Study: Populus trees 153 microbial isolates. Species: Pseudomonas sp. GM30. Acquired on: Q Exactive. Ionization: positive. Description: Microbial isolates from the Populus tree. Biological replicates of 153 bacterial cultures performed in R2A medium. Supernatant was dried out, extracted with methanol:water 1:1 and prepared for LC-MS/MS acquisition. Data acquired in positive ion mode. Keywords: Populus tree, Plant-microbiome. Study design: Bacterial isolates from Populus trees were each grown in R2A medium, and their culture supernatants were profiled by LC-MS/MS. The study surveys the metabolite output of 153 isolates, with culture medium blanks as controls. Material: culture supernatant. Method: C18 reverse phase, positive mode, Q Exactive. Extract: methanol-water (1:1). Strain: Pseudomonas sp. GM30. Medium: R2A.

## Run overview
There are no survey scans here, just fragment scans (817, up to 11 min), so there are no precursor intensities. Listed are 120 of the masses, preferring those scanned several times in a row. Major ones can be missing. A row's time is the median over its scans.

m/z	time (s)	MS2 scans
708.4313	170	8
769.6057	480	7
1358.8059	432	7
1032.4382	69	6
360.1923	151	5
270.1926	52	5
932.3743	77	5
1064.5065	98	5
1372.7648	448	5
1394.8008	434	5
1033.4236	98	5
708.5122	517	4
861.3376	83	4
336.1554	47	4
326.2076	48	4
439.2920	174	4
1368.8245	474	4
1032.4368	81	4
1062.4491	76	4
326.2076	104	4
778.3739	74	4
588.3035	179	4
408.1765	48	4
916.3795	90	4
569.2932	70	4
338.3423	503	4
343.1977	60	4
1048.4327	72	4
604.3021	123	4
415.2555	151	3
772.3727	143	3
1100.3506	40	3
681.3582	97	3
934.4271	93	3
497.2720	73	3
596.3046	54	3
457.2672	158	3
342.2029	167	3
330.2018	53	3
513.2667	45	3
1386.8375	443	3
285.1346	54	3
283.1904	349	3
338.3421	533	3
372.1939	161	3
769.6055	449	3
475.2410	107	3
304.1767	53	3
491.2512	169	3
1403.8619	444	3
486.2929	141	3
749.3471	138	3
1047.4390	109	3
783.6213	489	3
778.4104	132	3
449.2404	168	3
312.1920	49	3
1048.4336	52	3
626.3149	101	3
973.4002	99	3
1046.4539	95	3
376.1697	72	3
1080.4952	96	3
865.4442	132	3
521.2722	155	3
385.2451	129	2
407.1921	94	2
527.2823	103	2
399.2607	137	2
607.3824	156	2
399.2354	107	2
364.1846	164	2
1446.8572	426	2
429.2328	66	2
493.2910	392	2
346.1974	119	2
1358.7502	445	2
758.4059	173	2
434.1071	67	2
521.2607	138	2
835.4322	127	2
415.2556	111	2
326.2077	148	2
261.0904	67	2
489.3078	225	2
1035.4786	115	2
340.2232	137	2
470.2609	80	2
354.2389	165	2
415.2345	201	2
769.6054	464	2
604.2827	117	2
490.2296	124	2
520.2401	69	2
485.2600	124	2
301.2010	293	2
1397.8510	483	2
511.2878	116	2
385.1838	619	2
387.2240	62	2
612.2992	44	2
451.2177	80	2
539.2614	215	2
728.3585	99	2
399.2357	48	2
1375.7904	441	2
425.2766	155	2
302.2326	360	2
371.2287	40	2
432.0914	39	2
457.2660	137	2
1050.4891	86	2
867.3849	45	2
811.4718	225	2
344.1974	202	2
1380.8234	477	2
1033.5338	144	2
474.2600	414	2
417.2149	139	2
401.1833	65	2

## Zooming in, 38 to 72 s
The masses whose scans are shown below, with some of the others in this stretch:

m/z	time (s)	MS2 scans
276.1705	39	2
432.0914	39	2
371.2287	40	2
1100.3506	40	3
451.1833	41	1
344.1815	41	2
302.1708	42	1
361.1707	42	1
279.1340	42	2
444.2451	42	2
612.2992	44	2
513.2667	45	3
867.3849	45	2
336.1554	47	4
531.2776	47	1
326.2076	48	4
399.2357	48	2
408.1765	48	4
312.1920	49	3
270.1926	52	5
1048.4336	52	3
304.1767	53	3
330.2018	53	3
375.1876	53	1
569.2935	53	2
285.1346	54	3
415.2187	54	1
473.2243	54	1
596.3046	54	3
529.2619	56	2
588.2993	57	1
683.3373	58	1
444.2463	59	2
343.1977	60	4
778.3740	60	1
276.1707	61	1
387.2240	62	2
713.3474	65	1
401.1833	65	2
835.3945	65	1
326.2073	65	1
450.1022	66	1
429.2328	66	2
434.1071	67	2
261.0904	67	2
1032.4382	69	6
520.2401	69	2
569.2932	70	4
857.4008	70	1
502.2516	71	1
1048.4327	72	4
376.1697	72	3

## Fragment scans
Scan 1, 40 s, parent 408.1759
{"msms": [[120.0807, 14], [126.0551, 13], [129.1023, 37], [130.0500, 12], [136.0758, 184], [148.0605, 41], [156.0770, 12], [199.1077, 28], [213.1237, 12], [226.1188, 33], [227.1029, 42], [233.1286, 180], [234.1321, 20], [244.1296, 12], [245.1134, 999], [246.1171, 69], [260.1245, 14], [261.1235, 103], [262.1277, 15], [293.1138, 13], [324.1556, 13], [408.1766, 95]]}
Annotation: Likely Tyr-Pro-Glu, NC(Cc1ccc(O)cc1)C(=O)N1CCCC1C(=O)NC(CCC(=O)O)C(=O)O or a close isomer (C19H25N3O7, [M+H]+). Confidence 0.76.
Annotated peaks:
  408.1766 = C19H26N3O7+ (precursor)
  261.1235 = C14H17N2O3+ (loss of C5H9NO4)
  245.1134 = C10H17N2O5+ (loss of C9H9NO2)
  233.1286 = C13H17N2O2+ (loss of C6H9NO5)
  227.1029 = C10H15N2O4+ (loss of C9H11NO3)
  148.0605 = C5H10NO4+
  136.0758 = C8H10NO+

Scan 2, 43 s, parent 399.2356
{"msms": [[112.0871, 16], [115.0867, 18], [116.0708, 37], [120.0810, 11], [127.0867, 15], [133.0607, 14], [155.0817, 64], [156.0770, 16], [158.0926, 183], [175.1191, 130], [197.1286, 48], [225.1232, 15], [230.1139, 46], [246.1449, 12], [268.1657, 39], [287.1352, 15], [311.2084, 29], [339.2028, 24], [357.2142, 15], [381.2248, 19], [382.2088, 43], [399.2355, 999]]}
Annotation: Likely formula C17H30N6O5 ([M+H]+, ion C17H31N6O5+). Confidence 0.97.
Annotated peaks:
  399.2355 = C17H31N6O5+ (precursor)
  382.2088 = C17H28N5O5+ (loss of NH3)
  381.2248 = C17H29N6O4+ (loss of H2O)
  357.2142 = C16H29N4O5+ (loss of CH2N2)
  339.2028 = C16H27N4O4+ (loss of CH4N2O)
  311.2084 = C15H27N4O3+ (loss of C2H4N2O2)
  287.1352 = C11H19N4O5+ (loss of C6H12N2)
  268.1657 = C13H22N3O3+ (loss of C4H9N3O2)
  246.1449 = C10H20N3O4+ (loss of C7H11N3O)
  230.1139 = C9H16N3O4+ (loss of C8H15N3O)
  225.1232 = C11H17N2O3+ (loss of C6H14N4O2)
  197.1286 = C10H17N2O2+
  175.1191 = C6H15N4O2+
  158.0926 = C6H12N3O2+
  156.0770 = C6H10N3O2+
  155.0817 = C7H11N2O2+
  133.0607 = C4H9N2O3+
  127.0867 = C6H11N2O+
  120.0810 = C8H10N+
  116.0708 = C5H10NO2+
  115.0867 = C5H11N2O+
  112.0871 = C5H10N3+

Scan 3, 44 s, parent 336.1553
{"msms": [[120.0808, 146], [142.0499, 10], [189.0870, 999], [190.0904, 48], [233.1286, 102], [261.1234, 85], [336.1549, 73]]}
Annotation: Likely formula C16H21N3O5 ([M+H]+, ion C16H22N3O5+). Confidence 0.97. Likely class: Carboxylic acids and derivatives.
Annotated peaks:
  336.1549 = C16H22N3O5+ (precursor)
  261.1234 = C14H17N2O3+ (loss of C2H5NO2)
  233.1286 = C13H17N2O2+ (loss of C3H5NO3)
  189.0870 = C7H13N2O4+ (loss of C9H9NO)
  120.0808 = C8H10N+
Chance of each structure for C16H21N3O5 [M+H]+:
  NC(Cc1ccccc1)C(=O)N1CC(O)CC1C(=O)NCC(=O)O (in silico) (0.22)
  other (0.78)

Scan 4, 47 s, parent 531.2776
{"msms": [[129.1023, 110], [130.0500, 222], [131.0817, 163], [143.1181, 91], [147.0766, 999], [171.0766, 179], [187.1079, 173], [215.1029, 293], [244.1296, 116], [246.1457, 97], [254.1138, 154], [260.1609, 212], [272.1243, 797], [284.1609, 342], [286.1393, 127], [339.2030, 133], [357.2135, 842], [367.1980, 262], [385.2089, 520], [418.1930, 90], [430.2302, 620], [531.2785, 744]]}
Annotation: Likely formula C22H38N6O9 ([M+H]+, ion C22H39N6O9+). Confidence 0.96.
Annotated peaks:
  531.2785 = C22H39N6O9+ (precursor)
  430.2302 = C18H32N5O7+ (loss of C4H7NO2)
  418.1930 = C16H28N5O8+ (loss of C6H11NO)
  385.2089 = C17H29N4O6+ (loss of C5H10N2O3)
  286.1393 = C12H20N3O5+
  284.1609 = C13H22N3O4+
  272.1243 = C11H18N3O5+
  260.1609 = C11H22N3O4+
  254.1138 = C11H16N3O4+
  246.1457 = C10H20N3O4+
  244.1296 = C10H18N3O4+
  215.1029 = C9H15N2O4+
  187.1079 = C8H15N2O3+
  171.0766 = C7H11N2O3+
  147.0766 = C5H11N2O3+
  143.1181 = C7H15N2O+
  131.0817 = C5H11N2O2+
  130.0500 = C5H8NO3+
  129.1023 = C6H13N2O+

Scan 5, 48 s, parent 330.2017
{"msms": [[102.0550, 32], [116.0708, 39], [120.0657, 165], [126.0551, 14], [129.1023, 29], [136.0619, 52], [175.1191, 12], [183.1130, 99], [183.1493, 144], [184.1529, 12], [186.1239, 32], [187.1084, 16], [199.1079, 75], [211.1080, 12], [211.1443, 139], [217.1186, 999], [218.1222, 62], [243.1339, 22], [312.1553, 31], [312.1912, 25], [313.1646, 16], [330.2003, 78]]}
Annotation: Tentatively Ile-Pro-Thr, CCC(C)C(N)C(=O)N1CCCC1C(=O)NC(C(=O)O)C(C)O or a related isomer (C15H27N3O5, [M+H]+). Confidence 0.52.
Annotated peaks:
  330.2003 = C15H28N3O5+ (precursor)
  217.1186 = C9H17N2O4+ (loss of C6H11NO)
  211.1443 = C11H19N2O2+ (loss of C4H9NO3)
  199.1079 = C9H15N2O3+ (loss of C6H13NO2)
  183.1493 = C10H19N2O+ (loss of C5H9NO4)
  183.1130 = C9H15N2O2+ (loss of C6H13NO3)
  120.0657 = C4H10NO3+
Chance of each structure for C15H27N3O5 [M+H]+:
  Ile-Pro-Thr, CCC(C)C(N)C(=O)N1CCCC1C(=O)NC(C(=O)O)C(C)O (0.23)
  Leu-Pro-Thr, CC(C)CC(N)C(=O)N1CCCC1C(=O)NC(C(=O)O)C(C)O (0.09)
  other (0.68)

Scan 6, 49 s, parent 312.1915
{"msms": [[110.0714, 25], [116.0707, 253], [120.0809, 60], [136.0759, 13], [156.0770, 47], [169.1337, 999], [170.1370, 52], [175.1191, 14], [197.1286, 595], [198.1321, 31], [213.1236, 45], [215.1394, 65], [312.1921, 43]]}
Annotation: Tentatively Pro-Val-Pro, CC(C)C(NC(=O)C1CCCN1)C(=O)N1CCCC1C(=O)O or a related isomer (C15H25N3O4, [M+H]+). Confidence 0.52.
Annotated peaks:
  312.1921 = C15H26N3O4+ (precursor)
  215.1394 = C10H19N2O3+ (loss of C5H7NO)
  213.1236 = C10H17N2O3+ (loss of C5H9NO)
  197.1286 = C10H17N2O2+ (loss of C5H9NO2)
  169.1337 = C9H17N2O+ (loss of C6H9NO3)
  156.0770 = C6H10N3O2+ (loss of C9H16O2)
  120.0809 = C8H10N+ (loss of C7H16N2O4)
  116.0707 = C5H10NO2+ (loss of C10H16N2O2)
Chance of each structure for C15H25N3O4 [M+H]+:
  Pro-Val-Pro, CC(C)C(NC(=O)C1CCCN1)C(=O)N1CCCC1C(=O)O (0.42)
  Val-pro-pro, CC(C)C(N)C(=O)N1CCCC1C(=O)N1CCCC1C(=O)O (0.11)
  other (0.47)

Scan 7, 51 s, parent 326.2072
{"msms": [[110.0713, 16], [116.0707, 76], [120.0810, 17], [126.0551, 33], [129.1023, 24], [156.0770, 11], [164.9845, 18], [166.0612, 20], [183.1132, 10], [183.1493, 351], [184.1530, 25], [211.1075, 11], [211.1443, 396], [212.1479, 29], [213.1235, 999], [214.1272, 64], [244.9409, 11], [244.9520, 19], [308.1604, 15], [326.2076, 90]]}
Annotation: Likely formula C16H27N3O4 ([M+H]+, ion C16H28N3O4+). Confidence 1.00.
Annotated peaks:
  326.2076 = C16H28N3O4+ (precursor)
  213.1235 = C10H17N2O3+ (loss of C6H11NO)
  211.1443 = C11H19N2O2+ (loss of C5H9NO2)
  183.1493 = C10H19N2O+ (loss of C6H9NO3)
  116.0707 = C5H10NO2+
Chance of each structure for C16H27N3O4 [M+H]+:
  Ile-Pro-Pro, CCC(C)C(N)C(=O)N1CCCC1C(=O)N1CCCC1C(=O)O (0.47)
  Leu-Pro-Pro, CC(C)CC(N)C(=O)N1CCCC1C(=O)N1CCCC1C(=O)O (0.32)
  other (0.21)

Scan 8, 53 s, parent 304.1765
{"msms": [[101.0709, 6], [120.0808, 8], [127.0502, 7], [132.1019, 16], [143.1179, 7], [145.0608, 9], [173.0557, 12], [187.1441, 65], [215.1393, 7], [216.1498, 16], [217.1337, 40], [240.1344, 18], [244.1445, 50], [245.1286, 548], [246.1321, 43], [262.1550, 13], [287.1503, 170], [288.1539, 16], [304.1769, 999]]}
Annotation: Tentatively N=C(N)NCCCC1NC(=O)C(Cc2ccccc2)NC1=O or a related isomer (C15H21N5O2, [M+H]+). Confidence 0.65.
Annotated peaks:
  304.1769 = C15H22N5O2+ (precursor)
  287.1503 = C15H19N4O2+ (loss of NH3)
  245.1286 = C14H17N2O2+ (loss of CH5N3)
  244.1445 = C14H18N3O+ (loss of CH4N2O)
  217.1337 = C13H17N2O+ (loss of C2H5N3O)
  187.1441 = C9H19N2O2+ (loss of C6H3N3)

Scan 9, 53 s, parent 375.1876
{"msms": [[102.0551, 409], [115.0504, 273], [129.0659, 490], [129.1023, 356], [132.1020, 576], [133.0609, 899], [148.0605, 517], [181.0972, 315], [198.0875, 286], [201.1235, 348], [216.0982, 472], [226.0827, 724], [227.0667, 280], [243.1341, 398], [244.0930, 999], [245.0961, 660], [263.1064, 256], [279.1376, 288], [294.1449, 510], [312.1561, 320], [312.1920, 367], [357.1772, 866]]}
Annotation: Tentatively Glu-Asn-Ile, CCC(C)C(NC(=O)C(CC(N)=O)NC(=O)C(N)CCC(=O)O)C(=O)O or a related isomer (C15H26N4O7, [M+H]+). Confidence 0.51.
Annotated peaks:
  357.1772 = C15H25N4O6+ (loss of H2O)
  312.1561 = C14H22N3O5+ (loss of CH5NO2)
  294.1449 = C14H20N3O4+
  244.0930 = C9H14N3O5+ (loss of C6H13NO2)
  243.1341 = C11H19N2O4+ (loss of C4H8N2O3)
  227.0667 = C9H11N2O5+ (loss of C6H16N2O2)
  226.0827 = C9H12N3O4+ (loss of C6H15NO3)
  216.0982 = C8H14N3O4+ (loss of C7H13NO3)
  201.1235 = C9H17N2O3+ (loss of C6H10N2O4)
  198.0875 = C8H12N3O3+ (loss of C7H15NO4)
  181.0972 = C9H13N2O2+ (loss of C6H14N2O5)
  148.0605 = C5H10NO4+
  133.0609 = C4H9N2O3+
  132.1020 = C6H14NO2+
  129.1023 = C6H13N2O+
  129.0659 = C5H9N2O2+
  115.0504 = C4H7N2O2+
  102.0551 = C4H8NO2+

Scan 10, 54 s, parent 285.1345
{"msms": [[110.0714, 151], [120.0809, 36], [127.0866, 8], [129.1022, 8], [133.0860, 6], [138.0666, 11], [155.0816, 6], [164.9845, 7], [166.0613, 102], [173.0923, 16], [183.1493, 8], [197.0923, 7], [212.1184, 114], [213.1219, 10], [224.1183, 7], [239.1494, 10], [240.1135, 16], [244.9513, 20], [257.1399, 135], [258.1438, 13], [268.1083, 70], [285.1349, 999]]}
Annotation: Tentatively CYCLO(-HIS-PHE), O=C1NC(Cc2cnc[nH]2)C(=O)NC1Cc1ccccc1 or a related isomer (C15H16N4O2, [M+H]+). Confidence 0.65.
Annotated peaks:
  285.1349 = C15H17N4O2+ (precursor)
  268.1083 = C15H14N3O2+ (loss of NH3)
  257.1399 = C14H17N4O+ (loss of CO)
  240.1135 = C14H14N3O+ (loss of CH3NO)
  224.1183 = C14H14N3+ (loss of CH3NO2)
  212.1184 = C13H14N3+ (loss of C2H3NO2)
  166.0613 = C7H8N3O2+ (loss of C8H9N)
  155.0816 = C7H11N2O2+ (loss of C8H6N2)
  138.0666 = C6H8N3O+ (loss of C9H9NO)
  127.0866 = C6H11N2O+ (loss of C9H6N2O)
  120.0809 = C8H10N+ (loss of C7H7N3O2)
  110.0714 = C5H8N3+ (loss of C10H9NO2)

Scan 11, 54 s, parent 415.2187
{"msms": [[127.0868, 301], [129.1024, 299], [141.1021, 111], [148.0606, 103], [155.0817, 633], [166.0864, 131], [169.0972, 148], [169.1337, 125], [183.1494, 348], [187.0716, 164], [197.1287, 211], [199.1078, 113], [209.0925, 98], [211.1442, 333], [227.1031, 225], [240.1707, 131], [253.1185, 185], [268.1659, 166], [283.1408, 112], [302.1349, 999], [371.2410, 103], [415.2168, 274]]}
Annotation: Tentative composition C18H31N4O7+. The call may need more than this one scan. Confidence 0.56.
Annotated peaks:
  415.2168 = C18H31N4O7+ (precursor)
  302.1349 = C12H20N3O6+ (loss of C6H11NO)
  283.1408 = C12H19N4O4+ (loss of C6H12O3)
  268.1659 = C13H22N3O3+ (loss of C5H9NO4)
  253.1185 = C12H17N2O4+ (loss of C6H14N2O3)
  240.1707 = C12H22N3O2+ (loss of C6H9NO5)
  227.1031 = C10H15N2O4+ (loss of C8H16N2O3)
  211.1442 = C11H19N2O2+
  209.0925 = C10H13N2O3+
  199.1078 = C9H15N2O3+
  197.1287 = C10H17N2O2+
  187.0716 = C7H11N2O4+
  183.1494 = C10H19N2O+
  169.1337 = C9H17N2O+
  169.0972 = C8H13N2O2+
  166.0864 = C9H12NO2+
  155.0817 = C7H11N2O2+
  148.0606 = C5H10NO4+
  141.1021 = C7H13N2O+
  129.1024 = C6H13N2O+
  127.0868 = C6H11N2O+

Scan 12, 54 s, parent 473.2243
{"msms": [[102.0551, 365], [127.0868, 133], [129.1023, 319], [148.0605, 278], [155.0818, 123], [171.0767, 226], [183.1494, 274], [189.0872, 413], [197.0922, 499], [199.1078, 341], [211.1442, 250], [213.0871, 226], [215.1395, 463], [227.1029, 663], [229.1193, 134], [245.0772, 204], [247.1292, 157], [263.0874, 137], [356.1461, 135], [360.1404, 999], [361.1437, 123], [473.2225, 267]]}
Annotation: Likely formula C20H32N4O9 ([M+H]+, ion C20H33N4O9+). Confidence 0.99.
Annotated peaks:
  473.2225 = C20H33N4O9+ (precursor)
  360.1404 = C14H22N3O8+ (loss of C6H11NO)
  356.1461 = C15H22N3O7+ (loss of C5H11NO2)
  263.0874 = C9H15N2O7+
  247.1292 = C10H19N2O5+
  245.0772 = C9H13N2O6+
  229.1193 = C10H17N2O4+
  227.1029 = C10H15N2O4+
  215.1395 = C10H19N2O3+
  213.0871 = C9H13N2O4+
  211.1442 = C11H19N2O2+
  199.1078 = C9H15N2O3+
  197.0922 = C9H13N2O3+
  189.0872 = C7H13N2O4+
  183.1494 = C10H19N2O+
  171.0767 = C7H11N2O3+
  155.0818 = C7H11N2O2+
  148.0605 = C5H10NO4+
  129.1023 = C6H13N2O+
  127.0868 = C6H11N2O+
  102.0551 = C4H8NO2+

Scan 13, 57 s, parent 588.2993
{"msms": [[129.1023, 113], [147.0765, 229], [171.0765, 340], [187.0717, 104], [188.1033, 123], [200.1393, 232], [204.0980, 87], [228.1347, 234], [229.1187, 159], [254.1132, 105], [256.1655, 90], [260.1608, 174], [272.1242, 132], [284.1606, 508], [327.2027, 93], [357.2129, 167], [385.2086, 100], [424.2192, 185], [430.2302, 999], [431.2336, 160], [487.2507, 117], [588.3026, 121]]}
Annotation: Likely formula C24H41N7O10 ([M+H]+, ion C24H42N7O10+). Confidence 0.87.
Annotated peaks:
  588.3026 = C24H42N7O10+ (precursor)
  487.2507 = C20H35N6O8+ (loss of C4H7NO2)
  430.2302 = C18H32N5O7+ (loss of C6H10N2O3)
  284.1606 = C13H22N3O4+
  272.1242 = C11H18N3O5+
  260.1608 = C11H22N3O4+
  256.1655 = C12H22N3O3+
  254.1132 = C11H16N3O4+
  229.1187 = C10H17N2O4+
  228.1347 = C10H18N3O3+
  204.0980 = C7H14N3O4+
  200.1393 = C9H18N3O2+
  188.1033 = C7H14N3O3+
  187.0717 = C7H11N2O4+
  171.0765 = C7H11N2O3+
  147.0765 = C5H11N2O3+
  129.1023 = C6H13N2O+

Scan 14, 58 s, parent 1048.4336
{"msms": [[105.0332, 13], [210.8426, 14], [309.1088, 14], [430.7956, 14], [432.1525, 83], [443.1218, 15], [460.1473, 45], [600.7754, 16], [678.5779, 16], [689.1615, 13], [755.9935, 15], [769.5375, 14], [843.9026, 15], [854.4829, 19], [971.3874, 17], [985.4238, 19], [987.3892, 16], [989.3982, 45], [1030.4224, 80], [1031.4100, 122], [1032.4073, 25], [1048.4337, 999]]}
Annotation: Losses from the precursor: NH3 to 1031.4100, H2O to 1030.4224.

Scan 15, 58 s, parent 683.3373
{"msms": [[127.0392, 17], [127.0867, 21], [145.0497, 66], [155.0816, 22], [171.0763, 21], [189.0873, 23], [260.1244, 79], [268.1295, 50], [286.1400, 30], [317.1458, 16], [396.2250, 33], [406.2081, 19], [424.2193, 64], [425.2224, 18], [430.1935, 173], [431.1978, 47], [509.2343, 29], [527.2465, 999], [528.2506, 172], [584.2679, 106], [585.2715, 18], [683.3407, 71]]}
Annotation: Tentative composition C29H47N8O11+. Confidence 0.59.
Annotated peaks:
  683.3407 = C29H47N8O11+ (precursor)
  584.2679 = C24H38N7O10+ (loss of C5H9NO)
  527.2465 = C22H35N6O9+ (loss of C7H12N2O2)
  430.1935 = C17H28N5O8+
  268.1295 = C12H18N3O4+
  260.1244 = C10H18N3O5+
  145.0497 = C6H9O4+

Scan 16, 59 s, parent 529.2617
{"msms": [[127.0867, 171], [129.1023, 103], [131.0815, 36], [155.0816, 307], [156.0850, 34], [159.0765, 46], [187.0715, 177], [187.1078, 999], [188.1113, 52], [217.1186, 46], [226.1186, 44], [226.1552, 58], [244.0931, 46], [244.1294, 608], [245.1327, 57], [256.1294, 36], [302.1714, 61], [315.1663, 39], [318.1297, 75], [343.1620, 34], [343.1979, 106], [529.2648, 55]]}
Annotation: Likely formula C22H36N6O9 ([M+H]+, ion C22H37N6O9+). Confidence 0.92.
Annotated peaks:
  529.2648 = C22H37N6O9+ (precursor)
  318.1297 = C12H20N3O7+
  302.1714 = C13H24N3O5+
  244.1294 = C10H18N3O4+
  244.0931 = C9H14N3O5+
  226.1552 = C11H20N3O2+
  226.1186 = C10H16N3O3+
  217.1186 = C9H17N2O4+
  187.1078 = C8H15N2O3+
  187.0715 = C7H11N2O4+
  159.0765 = C6H11N2O3+
  155.0816 = C7H11N2O2+
  129.1023 = C6H13N2O+
  127.0867 = C6H11N2O+
Chance of each structure for C22H36N6O9 [M+H]+:
  CC(NC(=O)C1CCCN1C(=O)CNC(=O)C(NC(=O)C(CCC(=O)O)NC(=O)CN)C(C)C)C(=O)O (in silico) (0.14)
  other (0.86)

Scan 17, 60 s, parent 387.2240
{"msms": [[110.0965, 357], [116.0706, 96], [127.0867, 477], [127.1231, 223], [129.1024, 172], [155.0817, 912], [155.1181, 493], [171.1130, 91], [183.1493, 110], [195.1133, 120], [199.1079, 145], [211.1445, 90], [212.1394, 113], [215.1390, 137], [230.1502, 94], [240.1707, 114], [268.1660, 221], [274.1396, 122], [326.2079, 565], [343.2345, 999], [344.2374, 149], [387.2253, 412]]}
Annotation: Likely formula C17H30N4O6 ([M+H]+, ion C17H31N4O6+). Confidence 0.87.
Annotated peaks:
  387.2253 = C17H31N4O6+ (precursor)
  343.2345 = C16H31N4O4+ (loss of CO2)
  326.2079 = C16H28N3O4+ (loss of CH3NO2)
  274.1396 = C11H20N3O5+ (loss of C6H11NO)
  268.1660 = C13H22N3O3+ (loss of C4H9NO3)
  240.1707 = C12H22N3O2+ (loss of C5H9NO4)
  230.1502 = C10H20N3O3+ (loss of C7H11NO3)
  215.1390 = C10H19N2O3+ (loss of C7H12N2O3)
  212.1394 = C10H18N3O2+ (loss of C7H13NO4)
  211.1445 = C11H19N2O2+ (loss of C6H12N2O4)
  199.1079 = C9H15N2O3+ (loss of C8H16N2O3)
  195.1133 = C10H15N2O2+ (loss of C7H16N2O4)
  183.1493 = C10H19N2O+
  171.1130 = C8H15N2O2+
  155.1181 = C8H15N2O+
  155.0817 = C7H11N2O2+
  129.1024 = C6H13N2O+
  127.1231 = C7H15N2+
  127.0867 = C6H11N2O+
  116.0706 = C5H10NO2+
  110.0965 = C7H12N+

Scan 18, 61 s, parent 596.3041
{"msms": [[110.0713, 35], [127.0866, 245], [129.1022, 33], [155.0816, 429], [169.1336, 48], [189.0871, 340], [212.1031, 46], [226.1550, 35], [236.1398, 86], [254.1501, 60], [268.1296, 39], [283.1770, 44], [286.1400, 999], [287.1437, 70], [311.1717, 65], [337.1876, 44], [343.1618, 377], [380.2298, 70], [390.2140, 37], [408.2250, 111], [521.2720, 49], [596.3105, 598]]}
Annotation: By mass alone: 155.0816 C7H11N2O2+, 127.0866 C6H11N2O+. Candidate ion formulas, none certain: C26H42N7O9+ 0.08.

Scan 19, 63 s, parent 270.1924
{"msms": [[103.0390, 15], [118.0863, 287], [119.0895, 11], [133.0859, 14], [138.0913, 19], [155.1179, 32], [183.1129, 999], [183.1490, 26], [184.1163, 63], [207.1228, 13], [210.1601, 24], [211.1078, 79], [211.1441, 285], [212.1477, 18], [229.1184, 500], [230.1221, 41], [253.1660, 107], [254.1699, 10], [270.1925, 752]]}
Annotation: Likely formula C12H23N5O2 ([M+H]+, ion C12H24N5O2+). Confidence 0.96.
Annotated peaks:
  270.1925 = C12H24N5O2+ (precursor)
  253.1660 = C12H21N4O2+ (loss of NH3)
  211.1441 = C11H19N2O2+ (loss of CH5N3)
  183.1129 = C9H15N2O2+ (loss of C3H9N3)
  118.0863 = C5H12NO2+ (loss of C7H12N4)
Chance of each structure for C12H23N5O2 [M+H]+:
  cyclo(L-Leu-Arg), CC(C)CC1NC(=O)C(CCCNC(=N)N)NC1=O (0.50)
  CCC(C)C1NC(=O)C(CCCNC(=N)N)NC1=O (in silico) (0.06)
  other (0.44)

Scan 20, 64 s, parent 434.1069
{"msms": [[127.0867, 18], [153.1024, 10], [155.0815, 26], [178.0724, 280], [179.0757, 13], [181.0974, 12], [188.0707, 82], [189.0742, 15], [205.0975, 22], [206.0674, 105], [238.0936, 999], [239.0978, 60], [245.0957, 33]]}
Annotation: Likely formula C14H20N5O9P ([M+H]+, ion C14H21N5O9P+). Confidence 0.95.
Annotated peaks:
  238.0936 = C9H12N5O3+ (loss of C5H9O6P)
  206.0674 = C8H8N5O2+
  178.0724 = C7H8N5O+
Chance of each structure for C14H20N5O9P [M+H]+:
  COC(=O)C(C)Nc1nc2c(ncn2C2CC(O)C(COP(=O)(O)O)O2)c(=O)[nH]1 (in silico) (0.20)
  other (0.80)

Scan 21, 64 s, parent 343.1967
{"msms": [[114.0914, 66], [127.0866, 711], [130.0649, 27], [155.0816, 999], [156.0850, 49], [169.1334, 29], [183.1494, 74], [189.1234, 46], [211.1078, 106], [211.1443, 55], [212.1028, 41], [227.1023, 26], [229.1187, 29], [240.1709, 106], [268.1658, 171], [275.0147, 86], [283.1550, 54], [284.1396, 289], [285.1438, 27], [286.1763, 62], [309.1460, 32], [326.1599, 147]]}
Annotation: Losses from the precursor: C2H5NO2 to 268.1658. By mass alone: 155.0816 C7H11N2O2+, 127.0866 C6H11N2O+, 114.0914 C6H12NO+. Candidate ion formulas, none certain: C15H27N4O5+ 0.37.

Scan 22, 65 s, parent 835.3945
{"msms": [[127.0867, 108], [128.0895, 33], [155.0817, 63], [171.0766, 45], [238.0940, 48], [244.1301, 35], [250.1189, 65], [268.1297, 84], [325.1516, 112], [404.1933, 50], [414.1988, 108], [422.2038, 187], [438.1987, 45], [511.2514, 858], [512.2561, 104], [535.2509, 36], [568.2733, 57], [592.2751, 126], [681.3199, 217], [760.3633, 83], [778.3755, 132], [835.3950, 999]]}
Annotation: Likely formula C36H54N10O13 ([M+H]+, ion C36H55N10O13+). Confidence 0.87.
Annotated peaks:
  835.3950 = C36H55N10O13+ (precursor)
  778.3755 = C34H52N9O12+ (loss of C2H3NO)
  760.3633 = C34H50N9O11+ (loss of C2H5NO2)
  681.3199 = C29H45N8O11+ (loss of C7H10N2O2)
  250.1189 = C12H16N3O3+
  238.0940 = C9H12N5O3+
  171.0766 = C7H11N2O3+
  155.0817 = C7H11N2O2+
  127.0867 = C6H11N2O+
Chance of each structure for C36H54N10O13 [M+H]+:
  CC(NC(=O)C1CCCN1C(=O)CNC(=O)C1CC(O)CN1C(=O)C1CCCN1C(=O)CNC(=O)C1CC(O)CN1C(=O)C1CCCN1C(=O)CN)C(=O)NCC(=O)O (in silico) (0.17)
  other (0.83)

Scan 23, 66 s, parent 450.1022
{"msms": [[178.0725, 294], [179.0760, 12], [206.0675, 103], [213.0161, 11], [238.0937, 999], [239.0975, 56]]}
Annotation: Ion formula C14H21N5O10P+; adduct and structure open. Confidence 0.94.
Annotated peaks:
  238.0937 = C9H12N5O3+
  206.0675 = C8H8N5O2+
  178.0725 = C7H8N5O+

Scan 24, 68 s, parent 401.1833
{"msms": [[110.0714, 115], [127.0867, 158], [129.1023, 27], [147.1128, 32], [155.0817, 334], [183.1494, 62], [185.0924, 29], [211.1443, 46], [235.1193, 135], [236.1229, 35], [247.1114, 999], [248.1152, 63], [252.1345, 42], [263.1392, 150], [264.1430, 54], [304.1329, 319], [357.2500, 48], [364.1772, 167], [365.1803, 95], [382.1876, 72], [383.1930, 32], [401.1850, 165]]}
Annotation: Likely formula C17H28N4O5S ([M+H]+, ion C17H29N4O5S+). Confidence 0.94. Likely class: Polypeptides.
Annotated peaks:
  401.1850 = C17H29N4O5S+ (precursor)
  304.1329 = C12H22N3O4S+ (loss of C5H7NO)
  263.1392 = C14H19N2O3+ (loss of C3H10N2O2S)
  252.1345 = C12H18N3O3+ (loss of C5H11NO2S)
  247.1114 = C10H19N2O3S+ (loss of C7H10N2O2)
  235.1193 = C11H15N4O2+ (loss of C6H14O3S)
  211.1443 = C11H19N2O2+ (loss of C6H10N2O3S)
  183.1494 = C10H19N2O+
  155.0817 = C7H11N2O2+
  127.0867 = C6H11N2O+
  110.0714 = C5H8N3+
Chance of each structure for C17H28N4O5S [M+H]+:
  CSCCC(NC(=O)C1CCCN1C(=O)CNC(=O)C1CCCN1)C(=O)O (in silico) (0.22)
  other (0.78)

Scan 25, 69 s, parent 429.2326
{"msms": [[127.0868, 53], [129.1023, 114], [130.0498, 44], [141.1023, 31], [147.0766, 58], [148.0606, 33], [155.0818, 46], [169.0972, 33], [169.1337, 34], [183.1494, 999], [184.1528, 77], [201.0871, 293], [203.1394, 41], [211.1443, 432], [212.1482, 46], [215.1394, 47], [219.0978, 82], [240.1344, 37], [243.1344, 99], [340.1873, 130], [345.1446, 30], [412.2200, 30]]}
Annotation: Likely formula C19H32N4O7 ([M+H]+, ion C19H33N4O7+). Confidence 0.72.
Annotated peaks:
  340.1873 = C16H26N3O5+ (loss of C3H7NO2)
  243.1344 = C11H19N2O4+ (loss of C8H14N2O3)
  219.0978 = C8H15N2O5+
  215.1394 = C10H19N2O3+
  211.1443 = C11H19N2O2+
  203.1394 = C9H19N2O3+
  201.0871 = C8H13N2O4+
  183.1494 = C10H19N2O+
  155.0818 = C7H11N2O2+
  147.0766 = C5H11N2O3+
  130.0498 = C5H8NO3+
  129.1023 = C6H13N2O+
  127.0868 = C6H11N2O+

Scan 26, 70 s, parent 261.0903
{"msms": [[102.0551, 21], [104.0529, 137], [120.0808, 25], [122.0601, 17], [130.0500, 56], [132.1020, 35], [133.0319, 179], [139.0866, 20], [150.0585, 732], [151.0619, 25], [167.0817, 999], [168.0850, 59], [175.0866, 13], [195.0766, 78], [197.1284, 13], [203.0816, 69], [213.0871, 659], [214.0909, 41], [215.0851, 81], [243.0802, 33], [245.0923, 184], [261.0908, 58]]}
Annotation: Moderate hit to PyroGlu-Met, C(CC(NC(=O)C1CCC(=O)N1)C(=O)O)SC; C10H16N2O4S as [M+H]+. The formula is firmer than the structure.
Annotated peaks:
  261.0908 = C10H17N2O4S+ (precursor)
  243.0802 = C10H15N2O3S+ (loss of H2O)
  215.0851 = C9H15N2O2S+ (loss of CH2O2)
  213.0871 = C9H13N2O4+ (loss of CH4S)
  195.0766 = C9H11N2O3+
  167.0817 = C8H11N2O2+ (loss of C2H6O2S)
  150.0585 = C5H12NO2S+ (loss of C5H5NO2)
  139.0866 = C7H11N2O+ (loss of C3H6O3S)
  133.0319 = C5H9O2S+ (loss of C5H8N2O2)
  132.1020 = C6H14NO2+ (loss of C4H3NO2S)
  130.0500 = C5H8NO3+ (loss of C5H9NOS)
  122.0601 = C7H8NO+ (loss of C3H9NO3S)
  120.0808 = C8H10N+ (loss of C2H7NO4S)
  104.0529 = C4H10NS+ (loss of C6H7NO4)
  102.0551 = C4H8NO2+ (loss of C6H9NO2S)

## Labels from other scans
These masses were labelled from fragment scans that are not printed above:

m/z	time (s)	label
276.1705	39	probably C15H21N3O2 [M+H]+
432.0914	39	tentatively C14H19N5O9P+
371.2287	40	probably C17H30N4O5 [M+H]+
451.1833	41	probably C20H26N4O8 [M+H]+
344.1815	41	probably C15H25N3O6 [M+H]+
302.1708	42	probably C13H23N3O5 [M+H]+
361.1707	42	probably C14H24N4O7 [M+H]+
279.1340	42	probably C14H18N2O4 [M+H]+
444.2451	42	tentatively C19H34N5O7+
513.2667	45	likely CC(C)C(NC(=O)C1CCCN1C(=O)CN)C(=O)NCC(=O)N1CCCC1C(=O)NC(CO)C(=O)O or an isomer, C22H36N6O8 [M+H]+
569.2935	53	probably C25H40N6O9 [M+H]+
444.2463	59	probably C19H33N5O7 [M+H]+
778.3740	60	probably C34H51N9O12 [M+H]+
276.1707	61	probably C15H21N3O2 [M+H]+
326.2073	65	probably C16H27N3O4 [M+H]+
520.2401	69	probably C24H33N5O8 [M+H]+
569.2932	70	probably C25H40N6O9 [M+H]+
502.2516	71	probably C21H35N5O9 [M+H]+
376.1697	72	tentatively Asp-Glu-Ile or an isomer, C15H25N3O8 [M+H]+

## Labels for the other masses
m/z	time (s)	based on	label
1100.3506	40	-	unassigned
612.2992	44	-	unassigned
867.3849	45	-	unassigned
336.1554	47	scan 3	probably C16H21N3O5 [M+H]+
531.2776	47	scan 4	probably C22H38N6O9 [M+H]+
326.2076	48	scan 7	probably C16H27N3O4 [M+H]+
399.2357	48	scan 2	probably C17H30N6O5 [M+H]+
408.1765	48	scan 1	likely Tyr-Pro-Glu or an isomer, C19H25N3O7 [M+H]+
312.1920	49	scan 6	tentatively Pro-Val-Pro or an isomer, C15H25N3O4 [M+H]+
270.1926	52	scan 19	probably C12H23N5O2 [M+H]+
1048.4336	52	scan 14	unassigned
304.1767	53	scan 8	tentatively N=C(N)NCCCC1NC(=O)C(Cc2ccccc2)NC1=O or an isomer, C15H21N5O2 [M+H]+
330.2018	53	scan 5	tentatively Ile-Pro-Thr or an isomer, C15H27N3O5 [M+H]+
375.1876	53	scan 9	tentatively Glu-Asn-Ile or an isomer, C15H26N4O7 [M+H]+
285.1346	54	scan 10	tentatively CYCLO(-HIS-PHE) or an isomer, C15H16N4O2 [M+H]+
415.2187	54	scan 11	tentatively C18H31N4O7+
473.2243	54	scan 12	probably C20H32N4O9 [M+H]+
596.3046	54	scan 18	unassigned
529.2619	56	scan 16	probably C22H36N6O9 [M+H]+
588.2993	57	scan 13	probably C24H41N7O10 [M+H]+
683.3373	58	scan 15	tentatively C29H47N8O11+
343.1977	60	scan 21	unassigned
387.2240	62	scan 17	probably C17H30N4O6 [M+H]+
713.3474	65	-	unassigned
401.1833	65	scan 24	probably C17H28N4O5S [M+H]+
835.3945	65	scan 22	probably C36H54N10O13 [M+H]+
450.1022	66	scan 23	C14H21N5O10P+
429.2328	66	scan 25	probably C19H32N4O7 [M+H]+
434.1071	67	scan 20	probably C14H20N5O9P [M+H]+
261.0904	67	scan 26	tentatively PyroGlu-Met or an isomer, C10H16N2O4S [M+H]+
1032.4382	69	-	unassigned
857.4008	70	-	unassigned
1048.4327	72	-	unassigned